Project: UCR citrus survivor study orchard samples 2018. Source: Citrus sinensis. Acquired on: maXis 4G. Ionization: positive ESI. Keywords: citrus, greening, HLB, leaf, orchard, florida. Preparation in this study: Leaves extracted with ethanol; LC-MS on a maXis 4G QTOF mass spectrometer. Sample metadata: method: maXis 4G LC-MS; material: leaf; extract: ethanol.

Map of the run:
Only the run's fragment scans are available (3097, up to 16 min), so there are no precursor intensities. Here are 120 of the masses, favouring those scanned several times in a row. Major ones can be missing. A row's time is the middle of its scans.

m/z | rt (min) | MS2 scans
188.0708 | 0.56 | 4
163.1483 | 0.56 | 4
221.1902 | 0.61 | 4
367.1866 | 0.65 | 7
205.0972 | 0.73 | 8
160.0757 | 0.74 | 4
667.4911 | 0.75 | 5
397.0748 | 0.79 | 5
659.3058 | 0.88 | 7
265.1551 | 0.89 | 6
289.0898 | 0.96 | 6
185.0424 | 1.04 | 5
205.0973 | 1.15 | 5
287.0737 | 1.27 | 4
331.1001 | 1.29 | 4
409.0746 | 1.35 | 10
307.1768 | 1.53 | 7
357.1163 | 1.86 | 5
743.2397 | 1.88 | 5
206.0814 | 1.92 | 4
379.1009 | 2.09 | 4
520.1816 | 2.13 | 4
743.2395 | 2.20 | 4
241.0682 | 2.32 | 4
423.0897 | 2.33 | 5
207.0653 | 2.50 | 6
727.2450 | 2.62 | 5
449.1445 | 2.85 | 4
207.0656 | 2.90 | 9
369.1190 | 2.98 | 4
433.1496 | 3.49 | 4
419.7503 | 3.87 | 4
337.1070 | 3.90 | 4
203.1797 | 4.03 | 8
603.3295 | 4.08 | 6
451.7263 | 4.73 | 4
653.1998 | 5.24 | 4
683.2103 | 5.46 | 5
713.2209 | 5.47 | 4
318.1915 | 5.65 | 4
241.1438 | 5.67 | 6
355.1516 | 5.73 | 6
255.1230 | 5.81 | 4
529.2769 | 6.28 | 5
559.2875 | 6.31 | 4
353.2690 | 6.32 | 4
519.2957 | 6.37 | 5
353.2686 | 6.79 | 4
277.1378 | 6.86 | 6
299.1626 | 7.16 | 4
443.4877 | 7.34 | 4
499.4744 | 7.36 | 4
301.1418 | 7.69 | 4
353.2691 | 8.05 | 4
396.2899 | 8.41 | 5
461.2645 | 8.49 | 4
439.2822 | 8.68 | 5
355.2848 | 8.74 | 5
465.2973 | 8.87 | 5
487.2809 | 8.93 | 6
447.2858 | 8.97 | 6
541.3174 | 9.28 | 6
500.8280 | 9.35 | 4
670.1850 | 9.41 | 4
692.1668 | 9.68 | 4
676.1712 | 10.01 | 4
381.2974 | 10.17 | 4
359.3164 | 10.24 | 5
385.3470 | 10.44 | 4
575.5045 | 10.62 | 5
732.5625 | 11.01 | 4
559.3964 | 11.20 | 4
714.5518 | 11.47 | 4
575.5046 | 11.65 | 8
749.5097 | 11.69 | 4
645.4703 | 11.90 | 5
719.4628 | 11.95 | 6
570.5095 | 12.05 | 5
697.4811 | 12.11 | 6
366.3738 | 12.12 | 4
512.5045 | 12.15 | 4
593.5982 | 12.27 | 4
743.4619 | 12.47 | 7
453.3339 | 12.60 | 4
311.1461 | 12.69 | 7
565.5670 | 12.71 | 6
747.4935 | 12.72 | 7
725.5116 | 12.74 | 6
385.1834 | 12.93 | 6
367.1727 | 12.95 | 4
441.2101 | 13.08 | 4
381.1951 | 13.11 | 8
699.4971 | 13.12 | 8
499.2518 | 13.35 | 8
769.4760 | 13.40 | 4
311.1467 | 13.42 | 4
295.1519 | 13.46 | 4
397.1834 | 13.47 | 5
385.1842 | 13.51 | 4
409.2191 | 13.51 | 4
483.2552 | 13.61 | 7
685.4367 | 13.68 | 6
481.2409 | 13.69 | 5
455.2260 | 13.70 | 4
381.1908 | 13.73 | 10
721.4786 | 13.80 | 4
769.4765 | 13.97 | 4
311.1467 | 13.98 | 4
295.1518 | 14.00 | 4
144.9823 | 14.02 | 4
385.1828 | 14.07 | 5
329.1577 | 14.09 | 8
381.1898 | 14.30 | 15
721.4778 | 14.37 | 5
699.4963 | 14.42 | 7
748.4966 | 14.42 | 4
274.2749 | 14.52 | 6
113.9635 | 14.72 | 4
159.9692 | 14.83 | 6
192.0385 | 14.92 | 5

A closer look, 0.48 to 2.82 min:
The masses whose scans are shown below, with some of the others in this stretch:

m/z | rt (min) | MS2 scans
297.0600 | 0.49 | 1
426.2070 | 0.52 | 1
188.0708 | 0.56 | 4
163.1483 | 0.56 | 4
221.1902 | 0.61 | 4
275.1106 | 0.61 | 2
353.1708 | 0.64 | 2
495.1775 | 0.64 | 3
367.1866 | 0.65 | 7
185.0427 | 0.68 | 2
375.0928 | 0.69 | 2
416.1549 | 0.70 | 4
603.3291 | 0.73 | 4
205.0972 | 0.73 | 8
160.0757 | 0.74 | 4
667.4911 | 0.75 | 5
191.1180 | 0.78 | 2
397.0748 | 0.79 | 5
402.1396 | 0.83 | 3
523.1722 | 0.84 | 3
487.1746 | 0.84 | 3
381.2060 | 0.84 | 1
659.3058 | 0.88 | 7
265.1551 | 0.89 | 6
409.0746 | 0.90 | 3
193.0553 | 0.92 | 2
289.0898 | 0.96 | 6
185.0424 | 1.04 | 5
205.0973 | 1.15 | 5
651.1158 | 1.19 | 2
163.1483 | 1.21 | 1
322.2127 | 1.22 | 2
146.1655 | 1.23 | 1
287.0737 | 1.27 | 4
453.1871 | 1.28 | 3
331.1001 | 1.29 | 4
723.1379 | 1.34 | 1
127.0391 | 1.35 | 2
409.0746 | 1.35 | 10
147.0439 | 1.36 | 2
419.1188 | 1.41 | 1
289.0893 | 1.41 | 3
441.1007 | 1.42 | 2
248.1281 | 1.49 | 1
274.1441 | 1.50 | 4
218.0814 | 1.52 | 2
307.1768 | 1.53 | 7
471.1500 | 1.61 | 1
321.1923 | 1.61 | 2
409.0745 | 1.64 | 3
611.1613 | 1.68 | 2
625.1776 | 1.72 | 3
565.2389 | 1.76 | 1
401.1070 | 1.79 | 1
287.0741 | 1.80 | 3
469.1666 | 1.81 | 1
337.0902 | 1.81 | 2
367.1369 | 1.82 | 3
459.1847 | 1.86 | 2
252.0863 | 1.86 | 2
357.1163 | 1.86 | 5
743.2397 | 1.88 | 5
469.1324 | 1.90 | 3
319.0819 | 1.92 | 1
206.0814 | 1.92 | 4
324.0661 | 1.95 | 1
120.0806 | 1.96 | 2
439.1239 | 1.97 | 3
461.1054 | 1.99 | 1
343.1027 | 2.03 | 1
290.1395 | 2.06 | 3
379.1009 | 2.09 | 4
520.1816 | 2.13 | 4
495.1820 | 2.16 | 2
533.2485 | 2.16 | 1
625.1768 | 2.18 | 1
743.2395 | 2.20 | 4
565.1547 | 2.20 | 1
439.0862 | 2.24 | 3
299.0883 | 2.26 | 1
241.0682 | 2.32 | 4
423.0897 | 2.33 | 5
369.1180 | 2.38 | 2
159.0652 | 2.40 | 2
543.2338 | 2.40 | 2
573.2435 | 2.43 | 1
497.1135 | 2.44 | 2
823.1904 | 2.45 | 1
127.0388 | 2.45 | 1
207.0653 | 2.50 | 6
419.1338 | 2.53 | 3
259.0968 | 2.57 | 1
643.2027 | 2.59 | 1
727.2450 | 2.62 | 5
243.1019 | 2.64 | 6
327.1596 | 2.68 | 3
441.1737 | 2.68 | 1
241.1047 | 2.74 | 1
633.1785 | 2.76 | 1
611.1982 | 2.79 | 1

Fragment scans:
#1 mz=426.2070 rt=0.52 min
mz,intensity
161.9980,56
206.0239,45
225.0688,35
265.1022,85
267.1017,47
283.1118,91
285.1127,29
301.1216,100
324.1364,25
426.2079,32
Not annotated.

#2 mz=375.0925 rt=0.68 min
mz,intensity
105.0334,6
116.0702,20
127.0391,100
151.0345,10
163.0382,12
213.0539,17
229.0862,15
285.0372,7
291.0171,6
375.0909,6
Ion formula probably C15H19O11+. This scan alone may not settle the call.
Annotated peaks:
  105.0334 = C7H5O+
  127.0391 = C6H7O3+
  163.0382 = C9H7O3+
  213.0539 = C13H9O3+
  229.0862 = C14H13O3+
  375.0909 = C15H19O11+ (precursor)

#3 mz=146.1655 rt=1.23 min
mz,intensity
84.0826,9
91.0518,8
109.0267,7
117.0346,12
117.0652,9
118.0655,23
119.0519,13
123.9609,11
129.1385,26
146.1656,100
Ion C7H20N3+, likely [M+H]+ of C7H19N3; structure open.

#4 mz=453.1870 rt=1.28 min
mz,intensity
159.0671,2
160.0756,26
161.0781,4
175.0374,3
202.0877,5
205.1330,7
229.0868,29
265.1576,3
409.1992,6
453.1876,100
Ion C21H29N2O9+, likely [M+H]+ of C21H28N2O9; structure open.
Candidates for C21H28N2O9 [M+H]+, with the chance of each:
  CN(C)CCc1c[nH]c2ccc(OC3OC(COC(=O)CC(=O)O)C(O)C(O)C3O)cc12 (in silico), p=12%
  CN(C)CCc1c[nH]c2cccc(OC3OC(COC(=O)CC(=O)O)C(O)C(O)C3O)c12 (in silico), p=6%
  something else, p=82%
Annotated peaks:
  160.0756 = C10H10NO+
  205.1330 = C12H17N2O+
  229.0868 = C14H13O3+
  265.1576 = C19H21O+
  453.1876 = C21H29N2O9+ (precursor)

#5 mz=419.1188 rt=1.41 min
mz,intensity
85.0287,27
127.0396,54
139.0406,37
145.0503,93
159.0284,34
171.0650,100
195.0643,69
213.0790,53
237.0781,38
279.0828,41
Ion C17H23O12+, likely [M+H]+ of C17H22O12; structure open. Class: Organooxygen compounds.
Candidates for C17H22O12 [M+H]+, with the chance of each:
  COc1cc(OC2OC(COC(=O)CC(=O)O)C(O)C(O)C2O)cc(OC)c1O (in silico), p=10%
  COc1cc(OC2OC(COC(=O)CC(=O)O)C(O)C(O)C2O)cc(O)c1OC (in silico), p=3%
  something else, p=87%
Annotated peaks:
  85.0287 = C4H5O2+
  127.0396 = C6H7O3+
  145.0503 = C6H9O4+
  159.0284 = C6H7O5+
  171.0650 = C8H11O4+
  195.0643 = C10H11O4+

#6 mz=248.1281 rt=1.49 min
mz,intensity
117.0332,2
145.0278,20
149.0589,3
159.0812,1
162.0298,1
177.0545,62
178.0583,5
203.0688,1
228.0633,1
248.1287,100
Ion formula C14H18NO3+; adduct and structure open. Class: Cinnamic acids and derivatives.
Annotated peaks:
  145.0278 = C9H5O2+
  149.0589 = C9H9O2+ (C5H9NO lost)
  177.0545 = C10H9O3+ (C4H9N lost)
  248.1287 = C14H18NO3+ (precursor)

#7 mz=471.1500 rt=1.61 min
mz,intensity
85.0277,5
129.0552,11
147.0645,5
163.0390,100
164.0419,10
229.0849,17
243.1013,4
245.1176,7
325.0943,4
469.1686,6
Ion C21H27O12+, likely [M+H]+ of C21H26O12; structure open.
Candidates for C21H26O12 [M+H]+, with the chance of each:
  CC1OC(OCC2OC(Oc3ccc4ccc(=O)oc4c3)C(O)C(O)C2O)C(O)C(O)C1O, p=43%
  CC1OC(OC2C(Oc3ccc4ccc(=O)oc4c3)OC(CO)C(O)C2O)C(O)C(O)C1O, p=6%
  something else, p=51%
Annotated peaks:
  85.0277 = C4H5O2+
  129.0552 = C6H9O3+
  147.0645 = C6H11O4+
  163.0390 = C9H7O3+
  229.0849 = C14H13O3+
  243.1013 = C15H15O3+
  245.1176 = C15H17O3+

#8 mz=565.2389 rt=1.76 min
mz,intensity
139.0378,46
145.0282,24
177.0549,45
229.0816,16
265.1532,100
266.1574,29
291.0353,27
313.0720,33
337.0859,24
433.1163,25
No confident match or formula.

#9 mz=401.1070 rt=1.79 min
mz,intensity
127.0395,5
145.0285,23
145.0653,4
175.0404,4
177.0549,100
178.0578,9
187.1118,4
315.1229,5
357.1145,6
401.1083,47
Ion C17H21O11+, likely [M+H]+ of C17H20O11; structure open.
Annotated peaks:
  127.0395 = C6H7O3+
  145.0285 = C9H5O2+
  177.0549 = C10H9O3+
  187.1118 = C13H15O+
  401.1083 = C17H21O11+ (precursor)

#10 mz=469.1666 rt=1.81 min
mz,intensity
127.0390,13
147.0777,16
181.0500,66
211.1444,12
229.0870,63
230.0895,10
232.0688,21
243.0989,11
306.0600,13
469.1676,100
Fragments with one fitting formula: 127.0390 C6H7O3+.

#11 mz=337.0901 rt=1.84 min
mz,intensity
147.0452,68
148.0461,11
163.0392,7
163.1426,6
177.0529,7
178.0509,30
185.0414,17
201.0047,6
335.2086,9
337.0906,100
Ion formula probably C14H18NaO8+. This scan alone may not settle the call.

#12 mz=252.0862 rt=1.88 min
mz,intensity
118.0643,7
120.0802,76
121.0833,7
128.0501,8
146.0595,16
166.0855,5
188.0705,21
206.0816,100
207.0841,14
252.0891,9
Ion formula C12H14NO5+; adduct and structure open.
Annotated peaks:
  118.0643 = C8H8N+
  120.0802 = C8H10N+
  128.0501 = C9H6N+
  146.0595 = C9H8NO+
  166.0855 = C9H12NO2+ (C3H2O3 lost)
  188.0705 = C11H10NO2+ (CH2O2 + H2O lost)
  206.0816 = C11H12NO3+ (CH2O2 lost)
  252.0891 = C12H14NO5+ (precursor)

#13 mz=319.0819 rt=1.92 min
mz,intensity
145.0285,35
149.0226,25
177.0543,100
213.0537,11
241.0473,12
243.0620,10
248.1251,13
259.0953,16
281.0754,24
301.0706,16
Ion formula probably C16H15O7+.
Annotated peaks:
  145.0285 = C9H5O2+
  149.0226 = C8H5O3+
  177.0543 = C10H9O3+
  213.0537 = C13H9O3+
  301.0706 = C16H13O6+ (H2O lost)

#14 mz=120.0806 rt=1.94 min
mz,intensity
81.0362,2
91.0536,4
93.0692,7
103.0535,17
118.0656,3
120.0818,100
Ion formula C8H10N+; adduct and structure open.
Annotated peaks:
  91.0536 = C7H7+ (CH3N lost)
  93.0692 = C7H9+ (HCN lost)
  103.0535 = C8H7+ (NH3 lost)
  120.0818 = C8H10N+ (precursor)

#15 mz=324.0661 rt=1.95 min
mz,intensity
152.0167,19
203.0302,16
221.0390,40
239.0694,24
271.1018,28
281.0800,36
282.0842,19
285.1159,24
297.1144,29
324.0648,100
Unassigned.

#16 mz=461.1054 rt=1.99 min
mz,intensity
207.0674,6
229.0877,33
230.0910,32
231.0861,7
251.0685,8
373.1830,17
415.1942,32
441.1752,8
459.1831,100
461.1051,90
Ion formula C20H22NaO11+; adduct and structure open. Another ion of the same compound would help confirm this.

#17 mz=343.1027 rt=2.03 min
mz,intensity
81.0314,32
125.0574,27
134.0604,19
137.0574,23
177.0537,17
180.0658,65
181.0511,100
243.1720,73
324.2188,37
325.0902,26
Not annotated.

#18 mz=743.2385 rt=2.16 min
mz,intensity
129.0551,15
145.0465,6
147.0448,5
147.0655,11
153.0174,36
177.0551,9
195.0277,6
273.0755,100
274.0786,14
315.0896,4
Ion C33H43O19+, likely [M+H]+ of C33H42O19; structure open. Class: Flavonoids.
Annotated peaks:
  129.0551 = C6H9O3+
  147.0448 = C9H7O2+
  147.0655 = C6H11O4+
  153.0174 = C7H5O4+
  177.0551 = C10H9O3+
  273.0755 = C15H13O5+

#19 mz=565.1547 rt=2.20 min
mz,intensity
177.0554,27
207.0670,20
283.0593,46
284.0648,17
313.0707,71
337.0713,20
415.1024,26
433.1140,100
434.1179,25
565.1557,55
[M+H]+, C26H28O14, O=c1cc(-c2ccc(O)cc2)oc2cc(O)c(C3OC(CO)C(O)C(O)C3OC3OCC(O)C(O)C3O)c(O)c12, Isovitexin 2''-O-arabinoside [level 2] The isomer O=c1c(-c2ccc(O)cc2)coc2c(C3OC(CO)C(O)C(OC4OCC(O)C(O)C4O)C3O)c(O)cc(O)c12 fits about as well.
Annotated peaks:
  283.0593 = C16H11O5+
  313.0707 = C17H13O6+
  337.0713 = C19H13O6+
  415.1024 = C21H19O9+
  433.1140 = C21H21O10+
  565.1557 = C26H29O14+ (precursor)

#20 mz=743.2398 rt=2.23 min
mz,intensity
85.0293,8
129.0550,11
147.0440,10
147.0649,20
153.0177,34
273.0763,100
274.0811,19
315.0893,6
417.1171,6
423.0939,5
Level 3: related to the [M+H]+ ion of Theaflavanoside II, CC1OC(OC2C(Oc3cc(O)c4c(c3)OC(c3ccc(O)cc3)CC4=O)OC(COC3OCC(O)C(O)C3O)C(O)C2O)C(O)C(O)C1O, with +CH2O (+30.0106 Da). (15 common, 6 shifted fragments) So [M+H]+ of C33H42O19. The formula is firmer than the structure.
Annotated peaks:
  85.0293 = C4H5O2+
  129.0550 = C6H9O3+
  147.0440 = C9H7O2+
  147.0649 = C6H11O4+
  153.0177 = C7H5O4+
  273.0763 = C15H13O5+
  417.1171 = C21H21O9+

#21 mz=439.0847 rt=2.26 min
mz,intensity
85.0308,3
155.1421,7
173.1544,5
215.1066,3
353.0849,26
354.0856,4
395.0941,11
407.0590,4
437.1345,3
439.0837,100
Ion formula C17H20NaO12+; adduct and structure open.
Annotated peaks:
  215.1066 = C14H15O2+
  353.0849 = C14H18NaO9+ (C3H2O3 lost)
  395.0941 = C16H20NaO10+ (CO2 lost)
  407.0590 = C16H16NaO11+ (CH4O lost)
  439.0837 = C17H20NaO12+ (precursor)

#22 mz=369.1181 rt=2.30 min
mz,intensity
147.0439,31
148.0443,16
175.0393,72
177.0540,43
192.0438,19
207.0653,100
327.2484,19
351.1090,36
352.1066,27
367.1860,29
Ion formula C17H21O9+; adduct and structure open.
Annotated peaks:
  147.0439 = C9H7O2+
  175.0393 = C10H7O3+
  177.0540 = C10H9O3+
  207.0653 = C11H11O4+
  351.1090 = C17H19O8+ (H2O lost)

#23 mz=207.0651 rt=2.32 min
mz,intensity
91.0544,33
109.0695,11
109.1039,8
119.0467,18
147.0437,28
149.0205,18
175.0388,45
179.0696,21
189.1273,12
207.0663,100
Ion formula C11H11O4+; adduct and structure open.
Candidates for C11H12O5 [M+H-H2O]+, with the chance of each:
  Sinapic acid, COc1cc(C=CC(=O)O)cc(OC)c1O, p=29%
  something else, p=71%
Annotated peaks:
  91.0544 = C7H7+
  147.0437 = C9H7O2+ (C2H4O2 lost)
  175.0388 = C10H7O3+ (CH4O lost)
  179.0696 = C10H11O3+ (CO lost)
  207.0663 = C11H11O4+ (precursor)

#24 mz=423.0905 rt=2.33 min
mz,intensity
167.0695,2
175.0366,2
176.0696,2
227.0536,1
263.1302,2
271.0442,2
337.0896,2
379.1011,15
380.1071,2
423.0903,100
Ion C17H20NaO11+, likely [M+Na]+ of C17H20O11; structure open.
Annotated peaks:
  167.0695 = C9H11O3+
  175.0366 = C8H8NaO3+
  227.0536 = C8H12NaO6+
  271.0442 = C11H11O8+
  337.0896 = C14H18NaO8+ (C3H2O3 lost)
  379.1011 = C16H20NaO9+ (CO2 lost)
  423.0903 = C17H20NaO11+ (precursor)

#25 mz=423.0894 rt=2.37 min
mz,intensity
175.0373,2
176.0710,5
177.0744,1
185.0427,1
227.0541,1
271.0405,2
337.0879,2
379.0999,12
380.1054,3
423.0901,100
Ion C17H20NaO11+, likely [M+Na]+ of C17H20O11; structure open.
Annotated peaks:
  175.0373 = C8H8NaO3+
  185.0427 = C6H10NaO5+
  227.0541 = C10H11O6+
  337.0879 = C14H18NaO8+ (C3H2O3 lost)
  379.0999 = C16H20NaO9+ (CO2 lost)
  423.0901 = C17H20NaO11+ (precursor)

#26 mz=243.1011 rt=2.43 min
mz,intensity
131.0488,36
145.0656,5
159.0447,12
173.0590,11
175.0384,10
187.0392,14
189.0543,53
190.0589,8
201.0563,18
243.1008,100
Ion formula C15H15O3+; adduct and structure open. Class: Coumarins and derivatives.
Annotated peaks:
  131.0488 = C9H7O+
  145.0656 = C10H9O+ (C5H6O2 lost)
  159.0447 = C10H7O2+ (C5H8O lost)
  173.0590 = C11H9O2+ (C4H6O lost)
  175.0384 = C10H7O3+ (C5H8 lost)
  187.0392 = C11H7O3+ (C4H8 lost)
  189.0543 = C11H9O3+ (C4H6 lost)
  243.1008 = C15H15O3+ (precursor)

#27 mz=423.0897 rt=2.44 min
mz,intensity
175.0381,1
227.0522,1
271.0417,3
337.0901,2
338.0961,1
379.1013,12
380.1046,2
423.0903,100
Ion C17H20NaO11+, likely [M+Na]+ of C17H20O11; structure open. Class: Organooxygen compounds.
Candidates for C17H20O11 [M+Na]+, with the chance of each:
  COC(=O)c1ccccc1OC1OC(COC(=O)CC(=O)O)C(O)C(O)C1O (in silico), p=21%
  something else, p=79%
Annotated peaks:
  175.0381 = C10H7O3+
  227.0522 = C8H12NaO6+
  271.0417 = C9H12NaO8+
  337.0901 = C14H18NaO8+ (C3H2O3 lost)
  379.1013 = C16H20NaO9+ (CO2 lost)
  423.0903 = C17H20NaO11+ (precursor)

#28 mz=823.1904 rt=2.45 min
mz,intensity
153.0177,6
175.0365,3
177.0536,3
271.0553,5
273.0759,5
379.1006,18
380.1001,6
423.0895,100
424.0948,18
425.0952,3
Ion formula C34H40NaO22+; adduct and structure open.
Annotated peaks:
  153.0177 = C7H5O4+
  273.0759 = C15H13O5+
  423.0895 = C17H20NaO11+

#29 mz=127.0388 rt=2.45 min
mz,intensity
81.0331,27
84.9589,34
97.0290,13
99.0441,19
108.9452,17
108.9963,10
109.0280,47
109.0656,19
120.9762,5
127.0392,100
Ion formula C6H7O3+; adduct and structure open. May be an in-source fragment.
Annotated peaks:
  81.0331 = C5H5O+ (CH2O2 lost)
  97.0290 = C5H5O2+ (CH2O lost)
  99.0441 = C5H7O2+ (CO lost)
  109.0280 = C6H5O2+ (H2O lost)
  127.0392 = C6H7O3+ (precursor)

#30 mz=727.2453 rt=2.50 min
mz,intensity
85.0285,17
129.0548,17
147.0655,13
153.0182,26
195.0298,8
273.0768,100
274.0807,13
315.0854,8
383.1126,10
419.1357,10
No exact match. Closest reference: Theaflavanoside II, CC1OC(OC2C(Oc3cc(O)c4c(c3)OC(c3ccc(O)cc3)CC4=O)OC(COC3OCC(O)C(O)C3O)C(O)C2O)C(O)C(O)C1O ([M+H]+ 713.2287), shifted by +14.0157 (+CH2). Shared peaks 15, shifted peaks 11. That gives C33H42O18 ([M+H]+). Probably one more CH2 (methylated form or homolog); the site is not known. The link is tentative.
Annotated peaks:
  85.0285 = C4H5O2+
  129.0548 = C6H9O3+
  147.0655 = C6H11O4+
  153.0182 = C7H5O4+
  273.0768 = C15H13O5+
  315.0854 = C17H15O6+
  383.1126 = C21H19O7+

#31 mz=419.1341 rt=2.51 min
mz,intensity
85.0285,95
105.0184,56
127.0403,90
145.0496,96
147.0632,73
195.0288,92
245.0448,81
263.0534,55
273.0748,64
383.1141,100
Ion formula C21H23O9+; adduct and structure open.
Annotated peaks:
  85.0285 = C4H5O2+
  105.0184 = C3H5O4+
  145.0496 = C6H9O4+
  195.0288 = C9H7O5+
  245.0448 = C13H9O5+
  273.0748 = C15H13O5+
  383.1141 = C21H19O7+ (2 H2O lost)

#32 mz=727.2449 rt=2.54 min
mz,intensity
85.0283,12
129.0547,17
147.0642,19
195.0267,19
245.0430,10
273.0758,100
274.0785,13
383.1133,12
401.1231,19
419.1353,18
Ion C33H43O18+, likely [M+H]+ of C33H42O18; structure open.
Candidates for C33H42O18 [M+H]+, with the chance of each:
  Naringin 6''-rhamnoside, CC1OC(OCC2OC(Oc3cc(O)c4c(c3)OC(c3ccc(O)cc3)CC4=O)C(OC3OC(C)C(O)C(O)C3O)C(O)C2O)C(O)C(O)C1O, p=16%
  CC1OC(OC2C(OC3C(Oc4cc(O)c5c(c4)OC(c4ccc(O)cc4)CC5=O)OC(CO)C(O)C3O)OC(C)C(O)C2O)C(O)C(O)C1O (in silico), p=4%
  something else, p=80%
Annotated peaks:
  85.0283 = C4H5O2+
  129.0547 = C6H9O3+
  147.0642 = C6H11O4+
  273.0758 = C15H13O5+
  383.1133 = C21H19O7+
  401.1231 = C21H21O8+
  419.1353 = C21H23O9+

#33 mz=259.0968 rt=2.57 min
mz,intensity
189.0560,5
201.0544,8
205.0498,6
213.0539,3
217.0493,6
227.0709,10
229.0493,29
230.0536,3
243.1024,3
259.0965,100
Ion formula C15H15O4+; adduct and structure open. Class: Coumarins and derivatives.
Annotated peaks:
  201.0544 = C12H9O3+ (C3H6O lost)
  205.0498 = C11H9O4+ (C4H6 lost)
  213.0539 = C13H9O3+ (C2H6O lost)
  217.0493 = C12H9O4+ (C3H6 lost)
  227.0709 = C14H11O3+ (CH4O lost)
  229.0493 = C13H9O4+ (C2H6 lost)
  259.0965 = C15H15O4+ (precursor)

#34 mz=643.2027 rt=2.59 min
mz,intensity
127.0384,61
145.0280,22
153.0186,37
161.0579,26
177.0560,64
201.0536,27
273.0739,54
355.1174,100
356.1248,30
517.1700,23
Ion formula probably C32H35O14+.

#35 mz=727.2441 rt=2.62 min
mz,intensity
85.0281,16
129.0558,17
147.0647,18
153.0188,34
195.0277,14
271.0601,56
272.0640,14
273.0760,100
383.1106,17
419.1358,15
Ion C33H43O18+, likely [M+H]+ of C33H42O18; structure open. Class: Flavonoids.
Candidates for C33H42O18 [M+H]+, with the chance of each:
  Naringin 6''-rhamnoside, CC1OC(OCC2OC(Oc3cc(O)c4c(c3)OC(c3ccc(O)cc3)CC4=O)C(OC3OC(C)C(O)C(O)C3O)C(O)C2O)C(O)C(O)C1O, p=16%
  CC1OC(OC2C(OC3C(Oc4cc(O)c5c(c4)OC(c4ccc(O)cc4)CC5=O)OC(CO)C(O)C3O)OC(C)C(O)C2O)C(O)C(O)C1O (in silico), p=4%
  something else, p=80%
Annotated peaks:
  85.0281 = C4H5O2+
  147.0647 = C6H11O4+
  153.0188 = C7H5O4+
  271.0601 = C15H11O5+
  273.0760 = C15H13O5+

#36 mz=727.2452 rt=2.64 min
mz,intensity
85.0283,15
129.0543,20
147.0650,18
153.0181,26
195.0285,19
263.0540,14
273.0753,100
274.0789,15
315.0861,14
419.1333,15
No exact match. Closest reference: Theaflavanoside II, CC1OC(OC2C(Oc3cc(O)c4c(c3)OC(c3ccc(O)cc3)CC4=O)OC(COC3OCC(O)C(O)C3O)C(O)C2O)C(O)C(O)C1O ([M+H]+ 713.2287), shifted by +14.0157 (+CH2). (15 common, 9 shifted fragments) So [M+H]+ of C33H42O18. The scaffold is a hypothesis.
Annotated peaks:
  85.0283 = C4H5O2+
  129.0543 = C6H9O3+
  147.0650 = C6H11O4+
  153.0181 = C7H5O4+
  195.0285 = C9H7O5+
  273.0753 = C15H13O5+
  315.0861 = C17H15O6+
  419.1333 = C21H23O9+

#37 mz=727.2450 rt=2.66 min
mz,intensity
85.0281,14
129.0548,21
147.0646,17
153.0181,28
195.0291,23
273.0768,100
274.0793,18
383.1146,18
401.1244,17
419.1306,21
Ion C33H43O18+, likely [M+H]+ of C33H42O18; structure open. Class: Flavonoids.
Candidates for C33H42O18 [M+H]+, with the chance of each:
  Naringin 6''-rhamnoside, CC1OC(OCC2OC(Oc3cc(O)c4c(c3)OC(c3ccc(O)cc3)CC4=O)C(OC3OC(C)C(O)C(O)C3O)C(O)C2O)C(O)C(O)C1O, p=16%
  CC1OC(OC2C(OC3C(Oc4cc(O)c5c(c4)OC(c4ccc(O)cc4)CC5=O)OC(CO)C(O)C3O)OC(C)C(O)C2O)C(O)C(O)C1O (in silico), p=4%
  something else, p=80%
Annotated peaks:
  85.0281 = C4H5O2+
  129.0548 = C6H9O3+
  147.0646 = C6H11O4+
  153.0181 = C7H5O4+
  195.0291 = C9H7O5+
  273.0768 = C15H13O5+
  401.1244 = C21H21O8+

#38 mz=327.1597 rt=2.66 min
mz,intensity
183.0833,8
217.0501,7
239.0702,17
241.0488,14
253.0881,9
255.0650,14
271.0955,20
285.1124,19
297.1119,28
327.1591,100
Ion C20H23O4+, likely [M+H]+ of C20H22O4; structure open.
Candidates for C20H22O4 [M+H]+, with the chance of each:
  Dentatin, C=CC(C)(C)c1c2c(c(OC)c3ccc(=O)oc13)C=CC(C)(C)O2, p=29%
  C=CC(C)(C)c1c(OC)c2c(c3ccc(=O)oc13)OC(C)(C)C=C2, p=17%
  something else, p=54%
Annotated peaks:
  217.0501 = C12H9O4+
  239.0702 = C15H11O3+ (C5H12O lost)
  241.0488 = C14H9O4+ (C6H14 lost)
  255.0650 = C15H11O4+ (C5H12 lost)
  271.0955 = C16H15O4+ (C4H8 lost)
  285.1124 = C17H17O4+ (C3H6 lost)
  297.1119 = C18H17O4+ (C2H6 lost)
  327.1591 = C20H23O4+ (precursor)

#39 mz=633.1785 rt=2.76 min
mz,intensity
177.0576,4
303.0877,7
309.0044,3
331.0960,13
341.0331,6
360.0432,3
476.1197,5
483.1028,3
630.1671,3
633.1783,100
Ion formula C28H34NaO15+; adduct and structure open.
Candidates for C28H34O15 [M+Na]+, with the chance of each:
  Hesperidin, COc1ccc(C2CC(=O)c3c(O)cc(OC4OC(COC5OC(C)C(O)C(O)C5O)C(O)C(O)C4O)cc3O2)cc1O, p=7%
  Neohesperidin, COc1ccc(C2CC(=O)c3c(O)cc(OC4OC(CO)C(O)C(O)C4OC4OC(C)C(O)C(O)C4O)cc3O2)cc1O, p=3%
  something else, p=90%
Annotated peaks:
  303.0877 = C16H15O6+
  331.0960 = C21H15O4+
  341.0331 = C8H14NaO13+
  633.1783 = C28H34NaO15+ (precursor)

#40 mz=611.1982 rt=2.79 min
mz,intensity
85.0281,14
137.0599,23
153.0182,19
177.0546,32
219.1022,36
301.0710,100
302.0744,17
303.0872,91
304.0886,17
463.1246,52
Likely Hesperidin, COc1ccc(C2CC(=O)c3c(O)cc(OC4OC(COC5OC(C)C(O)C(O)C5O)C(O)C(O)C4O)cc3O2)cc1O or a close isomer (C28H34O15, [M+H]+). Class: Flavonoids.
Candidates for C28H34O15 [M+H]+, with the chance of each:
  Hesperidin, COc1ccc(C2CC(=O)c3c(O)cc(OC4OC(COC5OC(C)C(O)C(O)C5O)C(O)C(O)C4O)cc3O2)cc1O, p=34%
  Neohesperidin, COc1ccc(C2CC(=O)c3c(O)cc(OC4OC(CO)C(O)C(O)C4OC4OC(C)C(O)C(O)C4O)cc3O2)cc1O, p=4%
  Clematin, COc1cc(C2CC(=O)c3c(O)cc(OC4OC(COC5OC(C)C(O)C(O)C5O)C(O)C(O)C4O)cc3O2)ccc1O, p=4%
  COc1ccc(C=CC(=O)c2c(O)cc(OC3OC(CO)C(O)C(O)C3OC3OC(C)C(O)C(O)C3O)cc2O)cc1O, p=4%
  something else, p=54%
Annotated peaks:
  85.0281 = C4H5O2+
  137.0599 = C8H9O2+
  153.0182 = C7H5O4+
  177.0546 = C10H9O3+
  219.1022 = C13H15O3+
  301.0710 = C16H13O6+
  303.0872 = C16H15O6+
  463.1246 = C22H23O11+

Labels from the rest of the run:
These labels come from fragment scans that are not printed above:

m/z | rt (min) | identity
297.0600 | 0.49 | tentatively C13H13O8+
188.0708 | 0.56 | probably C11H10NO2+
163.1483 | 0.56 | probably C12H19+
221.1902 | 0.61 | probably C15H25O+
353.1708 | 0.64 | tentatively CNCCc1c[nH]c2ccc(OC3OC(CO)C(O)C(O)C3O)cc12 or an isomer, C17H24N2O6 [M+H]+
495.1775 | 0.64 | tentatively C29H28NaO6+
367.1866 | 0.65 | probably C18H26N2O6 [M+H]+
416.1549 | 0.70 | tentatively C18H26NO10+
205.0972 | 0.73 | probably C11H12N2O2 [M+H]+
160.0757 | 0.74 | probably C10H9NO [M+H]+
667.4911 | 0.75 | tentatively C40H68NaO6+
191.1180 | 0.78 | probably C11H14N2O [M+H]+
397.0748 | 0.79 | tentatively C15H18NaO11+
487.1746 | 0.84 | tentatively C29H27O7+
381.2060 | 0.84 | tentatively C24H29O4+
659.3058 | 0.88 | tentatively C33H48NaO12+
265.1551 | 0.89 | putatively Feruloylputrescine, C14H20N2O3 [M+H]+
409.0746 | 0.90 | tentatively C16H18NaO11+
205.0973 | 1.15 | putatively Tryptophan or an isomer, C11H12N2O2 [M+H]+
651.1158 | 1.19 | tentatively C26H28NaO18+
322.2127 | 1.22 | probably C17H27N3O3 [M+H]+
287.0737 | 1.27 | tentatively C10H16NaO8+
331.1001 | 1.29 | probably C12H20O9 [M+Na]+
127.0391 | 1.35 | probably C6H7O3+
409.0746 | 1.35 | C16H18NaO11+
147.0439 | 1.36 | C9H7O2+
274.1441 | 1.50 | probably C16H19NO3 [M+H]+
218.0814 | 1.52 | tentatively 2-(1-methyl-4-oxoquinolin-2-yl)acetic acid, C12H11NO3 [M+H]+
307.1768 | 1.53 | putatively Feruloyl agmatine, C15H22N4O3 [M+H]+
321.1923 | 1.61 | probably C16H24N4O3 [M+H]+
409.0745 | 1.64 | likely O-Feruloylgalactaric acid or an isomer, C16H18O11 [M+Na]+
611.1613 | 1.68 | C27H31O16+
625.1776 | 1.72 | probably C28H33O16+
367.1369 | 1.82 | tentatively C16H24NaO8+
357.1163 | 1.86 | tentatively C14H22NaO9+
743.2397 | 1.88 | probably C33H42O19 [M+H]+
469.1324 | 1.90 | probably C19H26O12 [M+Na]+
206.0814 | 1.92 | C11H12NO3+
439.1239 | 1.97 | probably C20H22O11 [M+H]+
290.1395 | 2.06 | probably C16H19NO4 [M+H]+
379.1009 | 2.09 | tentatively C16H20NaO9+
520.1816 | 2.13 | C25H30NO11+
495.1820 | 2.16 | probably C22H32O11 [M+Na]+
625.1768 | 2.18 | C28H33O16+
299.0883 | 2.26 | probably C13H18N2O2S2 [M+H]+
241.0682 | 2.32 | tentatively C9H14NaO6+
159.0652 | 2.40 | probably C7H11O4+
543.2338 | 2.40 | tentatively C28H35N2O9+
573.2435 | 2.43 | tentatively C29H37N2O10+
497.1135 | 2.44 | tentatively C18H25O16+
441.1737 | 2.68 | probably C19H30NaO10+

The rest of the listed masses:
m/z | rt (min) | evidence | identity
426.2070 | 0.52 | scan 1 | unlabelled
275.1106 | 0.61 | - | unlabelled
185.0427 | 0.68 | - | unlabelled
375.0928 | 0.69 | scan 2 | tentatively C15H19O11+
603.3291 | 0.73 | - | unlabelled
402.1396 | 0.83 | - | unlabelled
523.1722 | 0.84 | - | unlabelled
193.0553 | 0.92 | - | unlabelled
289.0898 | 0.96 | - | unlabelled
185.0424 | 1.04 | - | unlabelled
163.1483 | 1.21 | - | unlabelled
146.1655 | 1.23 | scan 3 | probably C7H19N3 [M+H]+
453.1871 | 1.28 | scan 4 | probably C21H28N2O9 [M+H]+
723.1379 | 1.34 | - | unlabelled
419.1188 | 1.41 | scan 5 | probably C17H22O12 [M+H]+
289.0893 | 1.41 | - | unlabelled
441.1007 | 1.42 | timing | probably [M+Na]+ of the molecule that gives 419.1188 (C17H22O12)
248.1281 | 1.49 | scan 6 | C14H18NO3+
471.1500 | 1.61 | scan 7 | probably C21H26O12 [M+H]+
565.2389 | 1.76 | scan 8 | unlabelled
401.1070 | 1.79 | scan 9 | probably C17H20O11 [M+H]+
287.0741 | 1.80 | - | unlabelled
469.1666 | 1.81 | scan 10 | unlabelled
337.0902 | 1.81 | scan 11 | tentatively C14H18NaO8+
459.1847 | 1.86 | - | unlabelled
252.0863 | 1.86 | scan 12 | C12H14NO5+
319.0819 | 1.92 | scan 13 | tentatively C16H15O7+
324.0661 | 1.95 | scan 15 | unlabelled
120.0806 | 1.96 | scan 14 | C8H10N+
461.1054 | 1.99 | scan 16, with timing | probably [M+Na]+ of the molecule that gives 439.1239 (C20H22O11)
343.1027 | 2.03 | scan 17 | unlabelled
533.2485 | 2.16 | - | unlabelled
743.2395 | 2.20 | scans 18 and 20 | probably C33H42O19 [M+H]+
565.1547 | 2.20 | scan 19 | putatively Isovitexin 2''-O-arabinoside or an isomer, C26H28O14 [M+H]+
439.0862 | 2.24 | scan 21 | C17H20NaO12+
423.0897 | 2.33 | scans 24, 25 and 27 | probably C17H20O11 [M+Na]+
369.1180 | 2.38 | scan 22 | C17H21O9+
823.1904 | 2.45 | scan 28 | C34H40NaO22+
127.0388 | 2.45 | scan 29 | C6H7O3+
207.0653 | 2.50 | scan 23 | C11H11O4+
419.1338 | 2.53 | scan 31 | C21H23O9+
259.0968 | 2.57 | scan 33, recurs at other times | C15H15O4+ (perhaps background, or a peak's tail)
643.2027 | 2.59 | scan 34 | tentatively C32H35O14+
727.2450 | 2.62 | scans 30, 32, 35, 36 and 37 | probably C33H42O18 [M+H]+
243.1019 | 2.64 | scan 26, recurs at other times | C15H15O3+ (perhaps background, or a peak's tail)
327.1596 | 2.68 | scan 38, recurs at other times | probably C20H22O4 [M+H]+ (perhaps background, or a peak's tail)
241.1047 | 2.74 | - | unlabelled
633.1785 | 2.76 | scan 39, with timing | probably [M+Na]+ of the molecule that gives 611.1982 (likely Hesperidin or an isomer)
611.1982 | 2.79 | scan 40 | likely Hesperidin or an isomer, C28H34O15 [M+H]+

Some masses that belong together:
- At 1.41 min, 2 masses probably come from one molecule, C17H22O12: 419.1188 [M+H]+ and 441.1007 [M+Na]+.
- At 1.97 min, 2 masses probably come from one molecule, C20H22O11: 439.1239 [M+H]+ and 461.1054 [M+Na]+.
- At 2.79 min, 2 masses probably come from one molecule, likely Hesperidin or an isomer (C28H34O15): 611.1982 [M+H]+ and 633.1785 [M+Na]+.